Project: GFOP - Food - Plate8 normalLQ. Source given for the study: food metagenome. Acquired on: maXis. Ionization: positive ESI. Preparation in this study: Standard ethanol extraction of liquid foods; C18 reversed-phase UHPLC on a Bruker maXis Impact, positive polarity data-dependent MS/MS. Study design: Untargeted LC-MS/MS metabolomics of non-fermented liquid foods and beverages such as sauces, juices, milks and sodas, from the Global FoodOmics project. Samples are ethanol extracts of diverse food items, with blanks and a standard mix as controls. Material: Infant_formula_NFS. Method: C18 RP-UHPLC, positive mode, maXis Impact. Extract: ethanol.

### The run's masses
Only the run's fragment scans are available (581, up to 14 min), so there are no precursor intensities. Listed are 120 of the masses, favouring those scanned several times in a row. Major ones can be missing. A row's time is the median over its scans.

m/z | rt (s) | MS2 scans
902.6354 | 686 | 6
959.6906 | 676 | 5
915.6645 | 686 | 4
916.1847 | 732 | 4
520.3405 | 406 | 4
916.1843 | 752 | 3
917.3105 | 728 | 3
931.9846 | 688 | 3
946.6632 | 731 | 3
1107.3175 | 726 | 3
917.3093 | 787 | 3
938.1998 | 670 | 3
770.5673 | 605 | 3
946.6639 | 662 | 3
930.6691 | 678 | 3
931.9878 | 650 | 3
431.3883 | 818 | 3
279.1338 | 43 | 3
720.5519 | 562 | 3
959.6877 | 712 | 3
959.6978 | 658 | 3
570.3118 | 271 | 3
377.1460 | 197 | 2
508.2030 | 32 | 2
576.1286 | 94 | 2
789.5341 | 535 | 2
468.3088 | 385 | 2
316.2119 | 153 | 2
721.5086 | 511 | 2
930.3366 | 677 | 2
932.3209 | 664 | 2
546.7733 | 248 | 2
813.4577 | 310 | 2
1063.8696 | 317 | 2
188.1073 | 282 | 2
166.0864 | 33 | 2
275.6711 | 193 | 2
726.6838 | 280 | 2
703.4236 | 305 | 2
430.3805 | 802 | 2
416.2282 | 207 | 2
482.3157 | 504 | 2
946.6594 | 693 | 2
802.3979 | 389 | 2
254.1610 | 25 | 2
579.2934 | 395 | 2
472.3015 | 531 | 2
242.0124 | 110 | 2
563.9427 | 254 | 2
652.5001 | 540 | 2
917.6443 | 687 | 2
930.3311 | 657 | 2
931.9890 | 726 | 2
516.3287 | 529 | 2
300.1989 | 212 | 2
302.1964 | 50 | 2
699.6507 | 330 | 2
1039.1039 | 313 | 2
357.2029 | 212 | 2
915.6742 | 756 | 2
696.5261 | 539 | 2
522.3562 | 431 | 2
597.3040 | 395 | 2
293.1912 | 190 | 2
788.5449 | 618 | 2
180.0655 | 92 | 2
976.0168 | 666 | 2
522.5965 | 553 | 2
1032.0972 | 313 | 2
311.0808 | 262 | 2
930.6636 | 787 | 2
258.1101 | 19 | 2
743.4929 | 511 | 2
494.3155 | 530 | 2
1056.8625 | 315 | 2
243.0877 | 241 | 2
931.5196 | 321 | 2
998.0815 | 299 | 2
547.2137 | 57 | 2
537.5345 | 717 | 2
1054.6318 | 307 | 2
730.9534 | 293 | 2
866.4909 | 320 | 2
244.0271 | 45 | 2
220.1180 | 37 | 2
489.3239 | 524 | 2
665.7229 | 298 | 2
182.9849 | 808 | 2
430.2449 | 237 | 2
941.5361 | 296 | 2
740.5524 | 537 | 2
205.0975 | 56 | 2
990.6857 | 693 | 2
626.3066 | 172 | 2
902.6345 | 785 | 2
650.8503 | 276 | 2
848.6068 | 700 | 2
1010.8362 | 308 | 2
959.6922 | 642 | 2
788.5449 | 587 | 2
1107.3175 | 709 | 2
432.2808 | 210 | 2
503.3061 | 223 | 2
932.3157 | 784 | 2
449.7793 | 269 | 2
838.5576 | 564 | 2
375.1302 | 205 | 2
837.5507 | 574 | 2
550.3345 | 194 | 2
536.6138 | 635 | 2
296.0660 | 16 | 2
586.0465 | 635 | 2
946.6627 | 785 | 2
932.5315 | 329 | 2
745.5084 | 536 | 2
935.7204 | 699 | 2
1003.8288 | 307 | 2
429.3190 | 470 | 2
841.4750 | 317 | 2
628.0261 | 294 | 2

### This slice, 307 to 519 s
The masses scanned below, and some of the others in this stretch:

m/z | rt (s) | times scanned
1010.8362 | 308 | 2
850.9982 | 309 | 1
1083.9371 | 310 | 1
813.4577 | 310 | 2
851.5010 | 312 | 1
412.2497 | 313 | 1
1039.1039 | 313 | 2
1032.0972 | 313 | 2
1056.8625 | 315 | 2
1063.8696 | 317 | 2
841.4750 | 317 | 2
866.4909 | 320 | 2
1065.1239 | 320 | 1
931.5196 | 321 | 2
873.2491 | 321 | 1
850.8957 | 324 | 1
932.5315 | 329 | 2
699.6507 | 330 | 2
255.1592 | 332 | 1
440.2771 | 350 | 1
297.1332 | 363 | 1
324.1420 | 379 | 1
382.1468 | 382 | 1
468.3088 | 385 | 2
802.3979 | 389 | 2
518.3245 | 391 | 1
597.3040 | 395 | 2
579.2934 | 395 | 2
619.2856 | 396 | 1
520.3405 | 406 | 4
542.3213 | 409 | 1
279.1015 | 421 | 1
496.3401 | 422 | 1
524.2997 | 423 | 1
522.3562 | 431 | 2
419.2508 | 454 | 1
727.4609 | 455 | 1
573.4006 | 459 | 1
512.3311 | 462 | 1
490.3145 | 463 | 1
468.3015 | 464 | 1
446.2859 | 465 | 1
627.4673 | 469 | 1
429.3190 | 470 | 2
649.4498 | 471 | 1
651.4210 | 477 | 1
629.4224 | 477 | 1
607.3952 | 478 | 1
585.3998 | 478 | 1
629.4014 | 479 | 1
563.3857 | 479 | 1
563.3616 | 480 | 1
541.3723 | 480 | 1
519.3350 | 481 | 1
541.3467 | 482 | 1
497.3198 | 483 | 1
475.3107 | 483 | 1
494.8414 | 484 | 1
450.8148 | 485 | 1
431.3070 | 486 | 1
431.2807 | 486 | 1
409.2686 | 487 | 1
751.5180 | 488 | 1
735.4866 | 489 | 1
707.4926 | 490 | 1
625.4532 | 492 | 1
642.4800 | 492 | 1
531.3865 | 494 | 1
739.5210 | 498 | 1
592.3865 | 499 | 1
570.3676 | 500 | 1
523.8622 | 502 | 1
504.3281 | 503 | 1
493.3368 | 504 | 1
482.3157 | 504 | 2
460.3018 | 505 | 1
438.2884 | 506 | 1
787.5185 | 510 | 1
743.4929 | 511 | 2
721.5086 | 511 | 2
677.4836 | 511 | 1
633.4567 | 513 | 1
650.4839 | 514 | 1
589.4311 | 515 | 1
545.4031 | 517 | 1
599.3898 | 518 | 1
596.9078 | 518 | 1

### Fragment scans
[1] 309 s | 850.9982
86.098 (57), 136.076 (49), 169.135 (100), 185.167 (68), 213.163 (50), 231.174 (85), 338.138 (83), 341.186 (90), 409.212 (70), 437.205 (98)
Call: Small ions: 136.076 C8H10NO+.

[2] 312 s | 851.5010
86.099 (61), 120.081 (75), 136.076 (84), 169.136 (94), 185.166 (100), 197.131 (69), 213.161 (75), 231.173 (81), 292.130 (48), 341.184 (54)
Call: Small ions: 136.076 C8H10NO+, 120.081 C8H10N+.

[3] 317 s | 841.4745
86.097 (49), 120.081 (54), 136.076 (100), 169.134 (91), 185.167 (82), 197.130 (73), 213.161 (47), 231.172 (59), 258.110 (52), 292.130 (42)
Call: Small ions: 169.134 C9H17N2O+, 136.076 C8H10NO+, 120.081 C8H10N+.

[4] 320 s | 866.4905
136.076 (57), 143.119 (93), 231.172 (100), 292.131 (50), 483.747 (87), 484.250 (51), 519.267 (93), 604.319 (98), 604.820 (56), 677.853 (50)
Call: Small ions: 136.076 C8H10NO+.

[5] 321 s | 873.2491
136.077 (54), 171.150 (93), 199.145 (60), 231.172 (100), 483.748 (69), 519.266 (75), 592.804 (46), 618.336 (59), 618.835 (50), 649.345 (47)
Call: Small ions: 171.150 C9H19N2O+.

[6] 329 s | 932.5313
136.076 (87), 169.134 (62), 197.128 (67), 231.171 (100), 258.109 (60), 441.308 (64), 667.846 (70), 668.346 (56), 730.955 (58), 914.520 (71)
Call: Neutral losses: H2O to 914.520. Small ions: 169.134 C9H17N2O+, 136.076 C8H10NO+.

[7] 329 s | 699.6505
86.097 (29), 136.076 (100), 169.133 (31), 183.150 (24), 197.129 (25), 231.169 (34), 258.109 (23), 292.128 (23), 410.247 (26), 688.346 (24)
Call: Small ions: 136.076 C8H10NO+, 86.097 C5H12N+.

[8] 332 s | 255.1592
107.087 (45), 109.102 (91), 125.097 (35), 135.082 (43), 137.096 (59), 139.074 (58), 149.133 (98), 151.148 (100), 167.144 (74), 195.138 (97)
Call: Neutral losses: C2H4O2 to 195.138, C6H10O4 to 109.102. Small ions: 167.144 C11H19O+, 151.148 C11H19+, 149.133 C11H17+, 137.096 C9H13O+. Tentative formulas, best first: C14H23O4+ 0.45.

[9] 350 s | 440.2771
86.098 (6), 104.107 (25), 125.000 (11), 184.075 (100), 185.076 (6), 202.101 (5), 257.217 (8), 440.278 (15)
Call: Level 3: C20H42NO7P | [M+H]+ | LPC 12:0 or isomer. Compound class: lysophosphatidylcholine.
Fragment ions: m/z 440.278 precursor; m/z 184.075 C12H10NO+; m/z 125.000 C2H6O4P+; m/z 104.107 C5H14NO+

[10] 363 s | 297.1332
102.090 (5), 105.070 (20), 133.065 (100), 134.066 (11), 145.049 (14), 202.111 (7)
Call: Ion C15H21O6+, likely [M+H]+ of C15H20O6; structure open.
Fragment ions: m/z 145.049 C6H9O4+ loss of C9H12O2; m/z 133.065 C9H9O+ loss of C6H12O5; m/z 105.070 C8H9+ loss of C7H12O6

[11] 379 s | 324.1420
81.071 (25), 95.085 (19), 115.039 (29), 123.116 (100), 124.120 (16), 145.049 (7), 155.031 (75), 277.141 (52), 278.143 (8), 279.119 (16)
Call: Ion C14H23NNaO6+, likely [M+Na]+ of C14H23NO6; structure open. Class: Fatty Acyls.
Fragment ions: m/z 155.031 C5H8NaO4+ loss of C9H15NO2; m/z 145.049 C6H9O4+ loss of C8H14NNaO2; m/z 123.116 C9H15+; m/z 115.039 C5H7O3+; m/z 95.085 C7H11+

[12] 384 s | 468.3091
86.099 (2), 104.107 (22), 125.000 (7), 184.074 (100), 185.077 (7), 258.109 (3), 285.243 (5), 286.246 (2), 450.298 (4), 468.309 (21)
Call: Lipid: LPC 14:0 (C22H46NO7P, [M+H]+). Branching and the place of the chain on the backbone are not determined.
Fragment ions: m/z 468.309 precursor; m/z 450.298 C22H45NO6P+ loss of H2O; m/z 285.243 C17H33O3+ loss of C5H14NO4P; m/z 184.074 C5H15NO4P+; m/z 125.000 C2H6O4P+; m/z 104.107 C5H14NO+

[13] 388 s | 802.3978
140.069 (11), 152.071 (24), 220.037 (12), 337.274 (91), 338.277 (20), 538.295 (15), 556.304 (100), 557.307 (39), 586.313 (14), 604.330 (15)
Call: Small ions: 152.071 C8H10NO2+.

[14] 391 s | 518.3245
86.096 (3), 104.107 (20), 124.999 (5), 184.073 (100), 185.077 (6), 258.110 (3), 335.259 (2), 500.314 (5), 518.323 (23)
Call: Level 3: LPC 18:3 | C26H48NO7P | [M+H]+. Double-bond position and branching are not determined.
Fragment ions: m/z 518.323 precursor; m/z 500.314 C26H47NO6P+ loss of H2O; m/z 184.073 C5H15NO4P+; m/z 124.999 C2H6O4P+; m/z 104.107 C5H14NO+

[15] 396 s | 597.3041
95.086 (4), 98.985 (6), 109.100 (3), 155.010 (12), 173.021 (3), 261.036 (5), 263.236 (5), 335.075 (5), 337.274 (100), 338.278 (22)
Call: Tentatively the lipid LPI 18:2 (C27H49O12P, [M+H]+).
Fragment ions: m/z 337.274 C21H37O3+; m/z 335.075 C9H20O11P+; m/z 263.236 C18H31O+; m/z 155.010 C3H8O5P+; m/z 98.985 H4O4P+; m/z 95.086 C7H11+

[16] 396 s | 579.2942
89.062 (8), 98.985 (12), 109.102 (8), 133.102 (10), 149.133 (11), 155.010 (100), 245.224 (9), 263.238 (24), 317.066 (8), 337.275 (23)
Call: Appears at about the same time as scan 15, and together they fit one molecule, C27H49O12P, as [M+H]+ there and [M+H-H2O]+ here. So this ion is probably C27H48O11P+.
Fragment ions: m/z 337.275 C21H37O3+; m/z 317.066 C16H13O7+; m/z 263.238 C18H31O+; m/z 155.010 C3H8O5P+; m/z 149.133 C11H17+; m/z 109.102 C8H13+; m/z 98.985 H4O4P+

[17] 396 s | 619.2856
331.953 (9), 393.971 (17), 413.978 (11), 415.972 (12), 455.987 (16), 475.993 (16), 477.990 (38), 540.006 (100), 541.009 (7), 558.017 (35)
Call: Comes out with scan 15, and together they fit one molecule, C27H49O12P, as [M+H]+ there and [M+Na]+ here. So this ion is probably C27H49NaO12P+.

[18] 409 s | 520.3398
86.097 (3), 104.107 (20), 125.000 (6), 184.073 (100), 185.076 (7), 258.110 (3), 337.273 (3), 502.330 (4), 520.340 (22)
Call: lysophosphatidylcholine; LPC 18:2; C26H50NO7P; [M+H]+.
Fragment ions: m/z 520.340 precursor; m/z 502.330 C26H49NO6P+ loss of H2O; m/z 184.073 C5H15NO4P+; m/z 125.000 C2H6O4P+; m/z 104.107 C5H14NO+

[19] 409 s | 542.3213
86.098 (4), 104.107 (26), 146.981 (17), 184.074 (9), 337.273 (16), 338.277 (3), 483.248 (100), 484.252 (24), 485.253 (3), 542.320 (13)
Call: Comes out with scan 18, and the two masses fit one molecule, C26H50NO7P, as [M+H]+ there and [M+Na]+ here. The ion is then C26H50NNaO7P+.
Fragment ions: m/z 542.320 precursor; m/z 483.248 C23H41NaO7P+ loss of C3H9N; m/z 337.273 C21H37O3+; m/z 146.981 C2H5NaO4P+; m/z 104.107 C5H14NO+

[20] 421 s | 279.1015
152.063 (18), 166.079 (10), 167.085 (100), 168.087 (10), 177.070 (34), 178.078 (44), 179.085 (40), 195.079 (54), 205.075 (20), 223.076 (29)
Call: The ion is C18H15O3+.
Fragment ions: m/z 223.076 C15H11O2+ loss of C3H4O; m/z 179.085 C14H11+ loss of C4H4O3; m/z 178.078 C14H10+•; m/z 177.070 C14H9+ loss of C4H6O3; m/z 167.085 C13H11+ loss of C5H4O3; m/z 152.063 C12H8+•
Ranked candidates for C18H14O3 [M+H]+: 2-ethoxy-3-phenylnaphthalene-1,4-dione, CCOC1=C(c2ccccc2)C(=O)c2ccccc2C1=O: 29%; something else: 71%

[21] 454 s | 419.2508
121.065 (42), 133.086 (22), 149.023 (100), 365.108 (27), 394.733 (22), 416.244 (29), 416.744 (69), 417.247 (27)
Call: Small ions: 133.086 C6H13O3+, 121.065 C8H9O+.

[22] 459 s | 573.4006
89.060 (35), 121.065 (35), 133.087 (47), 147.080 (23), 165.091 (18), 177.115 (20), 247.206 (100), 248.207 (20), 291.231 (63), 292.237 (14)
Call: Tentatively CCCCCCCCCc1ccc(OCCOCCOCCOCCOCCOCCOCCOCCO)cc1 or a related isomer (C31H56O9, [M+H]+). Class: Phenol ethers.
Fragment ions: m/z 291.231 C19H31O2+; m/z 247.206 C17H27O+; m/z 165.091 C10H13O2+; m/z 147.080 C10H11O+; m/z 121.065 C8H9O+
Ranked candidates for C31H56O9 [M+H]+: CCCCCCCCCc1ccc(OCCOCCOCCOCCOCCOCCOCCOCCO)cc1: 25%; CCCCCCC(C)(C)c1ccc(OCCOCCOCCOCCOCCOCCOCCOCCO)cc1: 6%; CCC(C)CCC(CC)c1ccc(OCCOCCOCCOCCOCCOCCOCCOCCO)cc1: 3%; something else: 66%

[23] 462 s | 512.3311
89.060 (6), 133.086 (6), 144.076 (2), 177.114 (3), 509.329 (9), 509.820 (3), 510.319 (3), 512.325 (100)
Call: Small ions: 144.076 C5H10N3O2+, 133.086 C6H13O3+, 89.060 C4H9O2+.

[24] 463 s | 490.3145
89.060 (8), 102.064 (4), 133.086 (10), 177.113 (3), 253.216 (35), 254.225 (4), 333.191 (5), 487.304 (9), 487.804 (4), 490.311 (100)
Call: Small ions: 133.086 C6H13O3+, 89.060 C4H9O2+. Tentative formulas, best first: C26H45NNaO6+ 0.11.

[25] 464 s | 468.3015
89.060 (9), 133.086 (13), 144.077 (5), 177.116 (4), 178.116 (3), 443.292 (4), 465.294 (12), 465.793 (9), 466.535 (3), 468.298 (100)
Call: Small ions: 144.077 C5H10N3O2+, 133.086 C6H13O3+, 89.060 C4H9O2+.

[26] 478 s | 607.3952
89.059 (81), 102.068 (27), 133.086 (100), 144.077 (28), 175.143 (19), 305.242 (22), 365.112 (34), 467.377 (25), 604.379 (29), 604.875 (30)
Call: Small ions: 144.077 C5H10N3O2+, 89.059 C4H9O2+.

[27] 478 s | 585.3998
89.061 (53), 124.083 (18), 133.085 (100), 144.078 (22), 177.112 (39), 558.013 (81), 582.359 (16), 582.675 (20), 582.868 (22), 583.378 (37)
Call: Best ion formula, uncertain: C32H57O9+.

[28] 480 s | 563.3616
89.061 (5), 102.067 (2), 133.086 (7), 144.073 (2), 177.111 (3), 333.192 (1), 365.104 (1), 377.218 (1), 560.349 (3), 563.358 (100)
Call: Small ions: 133.086 C6H13O3+, 102.067 C3H8N3O+.

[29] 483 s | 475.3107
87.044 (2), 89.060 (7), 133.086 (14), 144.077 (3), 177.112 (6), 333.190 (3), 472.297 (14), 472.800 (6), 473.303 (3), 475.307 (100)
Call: Small ions: 133.086 C6H13O3+, 89.060 C4H9O2+, 87.044 C4H7O2+.

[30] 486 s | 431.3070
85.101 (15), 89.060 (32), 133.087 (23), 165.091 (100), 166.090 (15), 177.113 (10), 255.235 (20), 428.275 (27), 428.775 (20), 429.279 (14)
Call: Small ions: 89.060 C4H9O2+, 85.101 C6H13+.

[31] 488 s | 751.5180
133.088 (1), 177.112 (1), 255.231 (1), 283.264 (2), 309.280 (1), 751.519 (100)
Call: Best ion formula, uncertain: C37H76NaO13+. Another ion of the same compound would help confirm this.
Fragment ions: m/z 751.519 precursor; m/z 309.280 C20H37O2+; m/z 283.264 C18H35O2+; m/z 177.112 C8H17O4+

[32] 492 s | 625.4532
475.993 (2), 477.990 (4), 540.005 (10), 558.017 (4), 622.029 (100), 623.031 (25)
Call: The ion is C32H65O11+. Another ion of the same compound would help confirm this. Some main peaks are unassigned, so the spectrum may be mixed.

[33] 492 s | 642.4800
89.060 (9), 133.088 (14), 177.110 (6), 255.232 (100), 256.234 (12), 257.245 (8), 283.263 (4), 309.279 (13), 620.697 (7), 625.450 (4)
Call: Likely CCCCCCCCCCCCCC(=O)OCCOCCOCCOCCOCCOCCOCCOCCOCCO or a close isomer (C32H64O11, [M+NH4]+). Class: Fatty Acyls.
Fragment ions: m/z 309.279 C20H37O2+; m/z 255.232 C16H31O2+; m/z 89.060 C4H9O2+

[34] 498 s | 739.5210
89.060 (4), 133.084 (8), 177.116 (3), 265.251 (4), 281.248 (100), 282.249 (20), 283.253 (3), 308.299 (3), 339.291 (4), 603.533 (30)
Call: Best ion formula, uncertain: C38H75O13+. Another ion of the same compound would help confirm this.
Fragment ions: m/z 281.248 C18H33O2+

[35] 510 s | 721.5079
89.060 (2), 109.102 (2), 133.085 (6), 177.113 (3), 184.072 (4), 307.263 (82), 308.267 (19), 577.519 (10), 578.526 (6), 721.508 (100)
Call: Best ion formula, uncertain: C36H74NaO12+. Another ion of the same compound would help confirm this.
Fragment ions: m/z 721.508 precursor; m/z 307.263 C20H35O2+

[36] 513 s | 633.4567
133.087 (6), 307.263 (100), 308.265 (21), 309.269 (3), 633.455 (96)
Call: Best ion formula, uncertain: C32H66NaO10+. Another ion of the same compound would help confirm this.
Fragment ions: m/z 633.455 precursor; m/z 307.263 C20H35O2+

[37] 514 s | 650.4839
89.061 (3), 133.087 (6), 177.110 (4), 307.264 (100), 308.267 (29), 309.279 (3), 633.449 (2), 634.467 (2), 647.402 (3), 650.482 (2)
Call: Ion C34H68NO10+, likely [M+NH4]+ of C34H64O10; structure open.
Fragment ions: m/z 650.482 precursor; m/z 307.264 C20H35O2+
Ranked candidates for C34H64O10 [M+NH4]+: CCCCCC=CCC=CCCCCCCCC(=O)OCCOCCOCCOCCOCCOCCOCCOCCO (in silico): 19%; something else: 81%

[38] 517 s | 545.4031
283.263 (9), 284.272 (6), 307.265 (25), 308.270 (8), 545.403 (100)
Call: Best ion formula, uncertain: C28H58NaO8+. Another ion of the same compound would help confirm this.

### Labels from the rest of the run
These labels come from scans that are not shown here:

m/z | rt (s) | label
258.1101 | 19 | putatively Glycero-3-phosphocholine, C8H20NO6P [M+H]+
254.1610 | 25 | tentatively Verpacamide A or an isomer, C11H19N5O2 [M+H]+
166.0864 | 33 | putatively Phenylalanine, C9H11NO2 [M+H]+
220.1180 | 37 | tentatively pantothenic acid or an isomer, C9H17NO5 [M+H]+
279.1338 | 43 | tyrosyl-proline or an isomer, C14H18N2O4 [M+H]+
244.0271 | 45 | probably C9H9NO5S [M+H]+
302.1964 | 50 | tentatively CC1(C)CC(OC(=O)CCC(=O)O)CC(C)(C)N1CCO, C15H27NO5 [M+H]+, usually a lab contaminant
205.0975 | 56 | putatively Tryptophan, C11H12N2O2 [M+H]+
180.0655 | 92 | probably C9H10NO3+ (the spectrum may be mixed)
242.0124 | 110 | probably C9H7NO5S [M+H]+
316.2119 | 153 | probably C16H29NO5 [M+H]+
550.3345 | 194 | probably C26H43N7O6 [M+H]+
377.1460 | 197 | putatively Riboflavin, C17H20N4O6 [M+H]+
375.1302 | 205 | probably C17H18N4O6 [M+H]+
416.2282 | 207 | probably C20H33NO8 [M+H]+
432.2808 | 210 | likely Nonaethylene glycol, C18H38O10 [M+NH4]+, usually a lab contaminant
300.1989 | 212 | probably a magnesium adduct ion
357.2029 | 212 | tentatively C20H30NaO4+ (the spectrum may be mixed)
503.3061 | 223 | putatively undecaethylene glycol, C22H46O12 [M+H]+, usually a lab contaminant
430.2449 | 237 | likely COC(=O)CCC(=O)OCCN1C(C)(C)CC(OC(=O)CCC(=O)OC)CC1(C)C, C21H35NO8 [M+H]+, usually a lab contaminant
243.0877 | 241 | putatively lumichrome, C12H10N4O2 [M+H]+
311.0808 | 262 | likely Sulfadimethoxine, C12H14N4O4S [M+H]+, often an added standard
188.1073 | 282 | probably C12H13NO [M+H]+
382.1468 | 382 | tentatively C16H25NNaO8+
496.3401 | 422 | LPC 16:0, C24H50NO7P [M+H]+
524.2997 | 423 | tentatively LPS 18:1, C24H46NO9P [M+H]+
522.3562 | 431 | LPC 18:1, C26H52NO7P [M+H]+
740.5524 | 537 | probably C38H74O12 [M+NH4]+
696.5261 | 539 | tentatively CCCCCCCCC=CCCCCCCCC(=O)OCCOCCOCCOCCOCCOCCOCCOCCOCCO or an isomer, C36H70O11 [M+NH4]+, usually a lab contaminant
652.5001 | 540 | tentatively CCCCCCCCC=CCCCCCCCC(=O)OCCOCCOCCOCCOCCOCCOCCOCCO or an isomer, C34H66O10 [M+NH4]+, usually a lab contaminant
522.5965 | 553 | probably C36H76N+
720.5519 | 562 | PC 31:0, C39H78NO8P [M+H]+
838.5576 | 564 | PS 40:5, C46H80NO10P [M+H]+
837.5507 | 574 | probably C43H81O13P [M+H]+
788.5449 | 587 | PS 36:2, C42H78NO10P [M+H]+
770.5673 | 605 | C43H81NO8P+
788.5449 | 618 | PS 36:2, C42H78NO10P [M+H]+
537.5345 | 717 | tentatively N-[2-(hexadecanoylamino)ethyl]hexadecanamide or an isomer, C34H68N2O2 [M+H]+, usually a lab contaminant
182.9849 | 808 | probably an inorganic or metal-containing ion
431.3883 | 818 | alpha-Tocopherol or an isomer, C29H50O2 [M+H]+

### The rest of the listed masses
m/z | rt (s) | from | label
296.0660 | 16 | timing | probably [M+K]+ of the molecule that gives 258.1101 (putatively Glycero-3-phosphocholine)
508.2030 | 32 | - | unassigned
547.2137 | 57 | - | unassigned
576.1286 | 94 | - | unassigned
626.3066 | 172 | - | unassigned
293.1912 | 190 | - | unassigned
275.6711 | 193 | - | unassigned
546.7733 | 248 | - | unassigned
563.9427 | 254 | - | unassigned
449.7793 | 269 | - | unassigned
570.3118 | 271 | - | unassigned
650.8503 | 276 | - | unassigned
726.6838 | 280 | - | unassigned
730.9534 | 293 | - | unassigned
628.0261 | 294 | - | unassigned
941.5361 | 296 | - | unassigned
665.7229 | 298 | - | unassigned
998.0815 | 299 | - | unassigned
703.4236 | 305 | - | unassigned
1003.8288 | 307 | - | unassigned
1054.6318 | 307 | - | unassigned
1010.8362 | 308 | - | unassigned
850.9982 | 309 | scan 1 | unassigned
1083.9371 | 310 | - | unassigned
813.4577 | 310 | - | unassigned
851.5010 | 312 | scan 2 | unassigned
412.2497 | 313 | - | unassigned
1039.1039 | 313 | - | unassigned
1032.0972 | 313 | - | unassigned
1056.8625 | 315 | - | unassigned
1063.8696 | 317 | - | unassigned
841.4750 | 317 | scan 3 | unassigned
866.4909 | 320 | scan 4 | unassigned
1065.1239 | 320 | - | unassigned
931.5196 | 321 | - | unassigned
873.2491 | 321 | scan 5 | unassigned
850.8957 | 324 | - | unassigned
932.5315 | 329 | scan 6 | unassigned
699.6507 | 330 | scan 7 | unassigned
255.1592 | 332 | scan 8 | unassigned
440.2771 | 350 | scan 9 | tentatively LPC 12:0 or an isomer, C20H42NO7P [M+H]+, often an added standard
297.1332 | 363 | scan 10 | probably C15H20O6 [M+H]+
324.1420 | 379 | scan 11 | probably C14H23NO6 [M+Na]+
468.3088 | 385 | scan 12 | LPC 14:0, C22H46NO7P [M+H]+
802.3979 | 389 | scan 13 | unassigned
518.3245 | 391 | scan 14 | LPC 18:3, C26H48NO7P [M+H]+
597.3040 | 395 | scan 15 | tentatively LPI 18:2, C27H49O12P [M+H]+
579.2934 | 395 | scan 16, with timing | probably [M+H-H2O]+ of the molecule that gives 597.3040 (tentatively LPI 18:2)
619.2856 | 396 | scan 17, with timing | probably [M+Na]+ of the molecule that gives 597.3040 (tentatively LPI 18:2)
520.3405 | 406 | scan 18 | LPC 18:2, C26H50NO7P [M+H]+
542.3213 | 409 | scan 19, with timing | probably [M+Na]+ of the molecule that gives 520.3405 (LPC 18:2)
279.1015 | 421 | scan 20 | C18H15O3+
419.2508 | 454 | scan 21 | unassigned
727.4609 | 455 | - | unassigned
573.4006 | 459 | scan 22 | tentatively CCCCCCCCCc1ccc(OCCOCCOCCOCCOCCOCCOCCOCCO)cc1 or an isomer, C31H56O9 [M+H]+, usually a lab contaminant
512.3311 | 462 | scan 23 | unassigned
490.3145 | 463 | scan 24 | unassigned
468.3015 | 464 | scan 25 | unassigned
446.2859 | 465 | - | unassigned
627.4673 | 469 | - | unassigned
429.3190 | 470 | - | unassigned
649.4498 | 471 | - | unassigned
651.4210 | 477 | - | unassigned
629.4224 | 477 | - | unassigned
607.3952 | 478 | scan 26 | unassigned
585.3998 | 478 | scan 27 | tentatively C32H57O9+
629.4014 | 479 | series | probably a PEG-type polymer or detergent, in a series with steps of C2H4O
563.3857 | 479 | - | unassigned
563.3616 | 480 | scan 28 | unassigned
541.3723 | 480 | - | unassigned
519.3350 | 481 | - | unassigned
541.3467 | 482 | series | probably a PEG-type polymer or detergent, in a series with steps of C2H4O
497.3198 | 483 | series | probably a PEG-type polymer or detergent, in a series with steps of C2H4O
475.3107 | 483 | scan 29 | unassigned
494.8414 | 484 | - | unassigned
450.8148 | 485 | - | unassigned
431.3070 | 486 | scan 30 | unassigned
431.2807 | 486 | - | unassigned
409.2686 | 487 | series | probably a PEG-type polymer or detergent, in a series with steps of C2H4O
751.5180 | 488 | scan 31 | tentatively C37H76NaO13+
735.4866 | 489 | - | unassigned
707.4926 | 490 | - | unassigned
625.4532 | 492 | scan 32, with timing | probably [M+H]+ of the molecule that gives 642.4800 (C32H64O11), usually a lab contaminant
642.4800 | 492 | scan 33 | likely CCCCCCCCCCCCCC(=O)OCCOCCOCCOCCOCCOCCOCCOCCOCCO or an isomer, C32H64O11 [M+NH4]+, usually a lab contaminant
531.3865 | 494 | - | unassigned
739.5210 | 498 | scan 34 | tentatively C38H75O13+
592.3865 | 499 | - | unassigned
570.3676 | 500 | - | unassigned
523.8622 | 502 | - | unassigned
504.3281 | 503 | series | probably a PEG-type polymer or detergent, in a series with steps of C2H4O
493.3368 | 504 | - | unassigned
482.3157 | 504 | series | probably a PEG-type polymer or detergent, in a series with steps of C2H4O
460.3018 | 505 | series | probably a PEG-type polymer or detergent, in a series with steps of C2H4O
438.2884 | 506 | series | probably a PEG-type polymer or detergent, in a series with steps of C2H4O
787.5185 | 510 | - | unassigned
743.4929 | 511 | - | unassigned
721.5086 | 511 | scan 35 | tentatively C36H74NaO12+, in a PEG-type series, so probably a contaminant
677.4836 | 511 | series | probably a PEG-type polymer or detergent, in a series with steps of C2H4O
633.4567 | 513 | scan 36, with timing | tentatively C32H66NaO10+, though it may just be [M+H]+ of the molecule that gives 650.4839 (C34H64O10)
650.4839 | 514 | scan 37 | probably C34H64O10 [M+NH4]+
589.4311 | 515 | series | probably a PEG-type polymer or detergent, in a series with steps of C2H4O
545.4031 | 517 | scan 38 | tentatively C28H58NaO8+, in a PEG-type series, so probably a contaminant
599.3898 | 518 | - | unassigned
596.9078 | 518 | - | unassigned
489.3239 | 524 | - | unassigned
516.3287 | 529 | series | probably a PEG-type polymer or detergent, in a series with steps of C2H4O
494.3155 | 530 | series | probably a PEG-type polymer or detergent, in a series with steps of C2H4O
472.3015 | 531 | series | probably a PEG-type polymer or detergent, in a series with steps of C2H4O
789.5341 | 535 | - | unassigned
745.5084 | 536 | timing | probably [M+Na]+ of the molecule that gives 740.5524 (C38H74O12)
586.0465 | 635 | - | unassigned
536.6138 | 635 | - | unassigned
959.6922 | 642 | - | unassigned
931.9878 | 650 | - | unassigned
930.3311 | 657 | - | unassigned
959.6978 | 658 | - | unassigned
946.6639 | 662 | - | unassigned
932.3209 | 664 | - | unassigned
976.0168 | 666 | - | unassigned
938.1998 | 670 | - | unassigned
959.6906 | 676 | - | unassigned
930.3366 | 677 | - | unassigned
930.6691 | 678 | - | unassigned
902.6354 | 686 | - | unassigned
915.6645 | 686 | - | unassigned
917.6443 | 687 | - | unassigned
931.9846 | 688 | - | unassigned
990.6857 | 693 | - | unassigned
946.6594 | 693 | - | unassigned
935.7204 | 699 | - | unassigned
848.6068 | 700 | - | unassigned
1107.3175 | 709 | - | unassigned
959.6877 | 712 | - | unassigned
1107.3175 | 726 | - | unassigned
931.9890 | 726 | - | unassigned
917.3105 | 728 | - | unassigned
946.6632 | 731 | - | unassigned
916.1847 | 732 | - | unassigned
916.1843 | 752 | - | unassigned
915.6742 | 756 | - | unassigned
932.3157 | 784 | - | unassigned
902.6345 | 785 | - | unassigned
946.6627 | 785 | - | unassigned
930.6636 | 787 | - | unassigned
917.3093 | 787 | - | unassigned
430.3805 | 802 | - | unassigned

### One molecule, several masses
- At 19 s, 2 masses probably come from one molecule, putatively Glycero-3-phosphocholine (C8H20NO6P): 258.1101 [M+H]+ and 296.0660 [M+K]+.
- At 395 s, 3 masses probably come from one molecule, tentatively LPI 18:2 (C27H49O12P): 597.3040 [M+H]+, 619.2856 [M+Na]+ and 579.2934 [M+H-H2O]+.
- At 406 s, 2 masses probably come from one molecule, LPC 18:2 (C26H50NO7P): 520.3405 [M+H]+ and 542.3213 [M+Na]+.
- At 492 s, 2 masses probably come from one molecule, likely CCCCCCCCCCCCCC(=O)OCCOCCOCCOCCOCCOCCOCCOCCOCCO or an isomer (C32H64O11), usually a lab contaminant: 642.4800 [M+NH4]+ and 625.4532 [M+H]+.
- At 537 s, 2 masses probably come from one molecule, C38H74O12: 740.5524 [M+NH4]+ and 745.5084 [M+Na]+.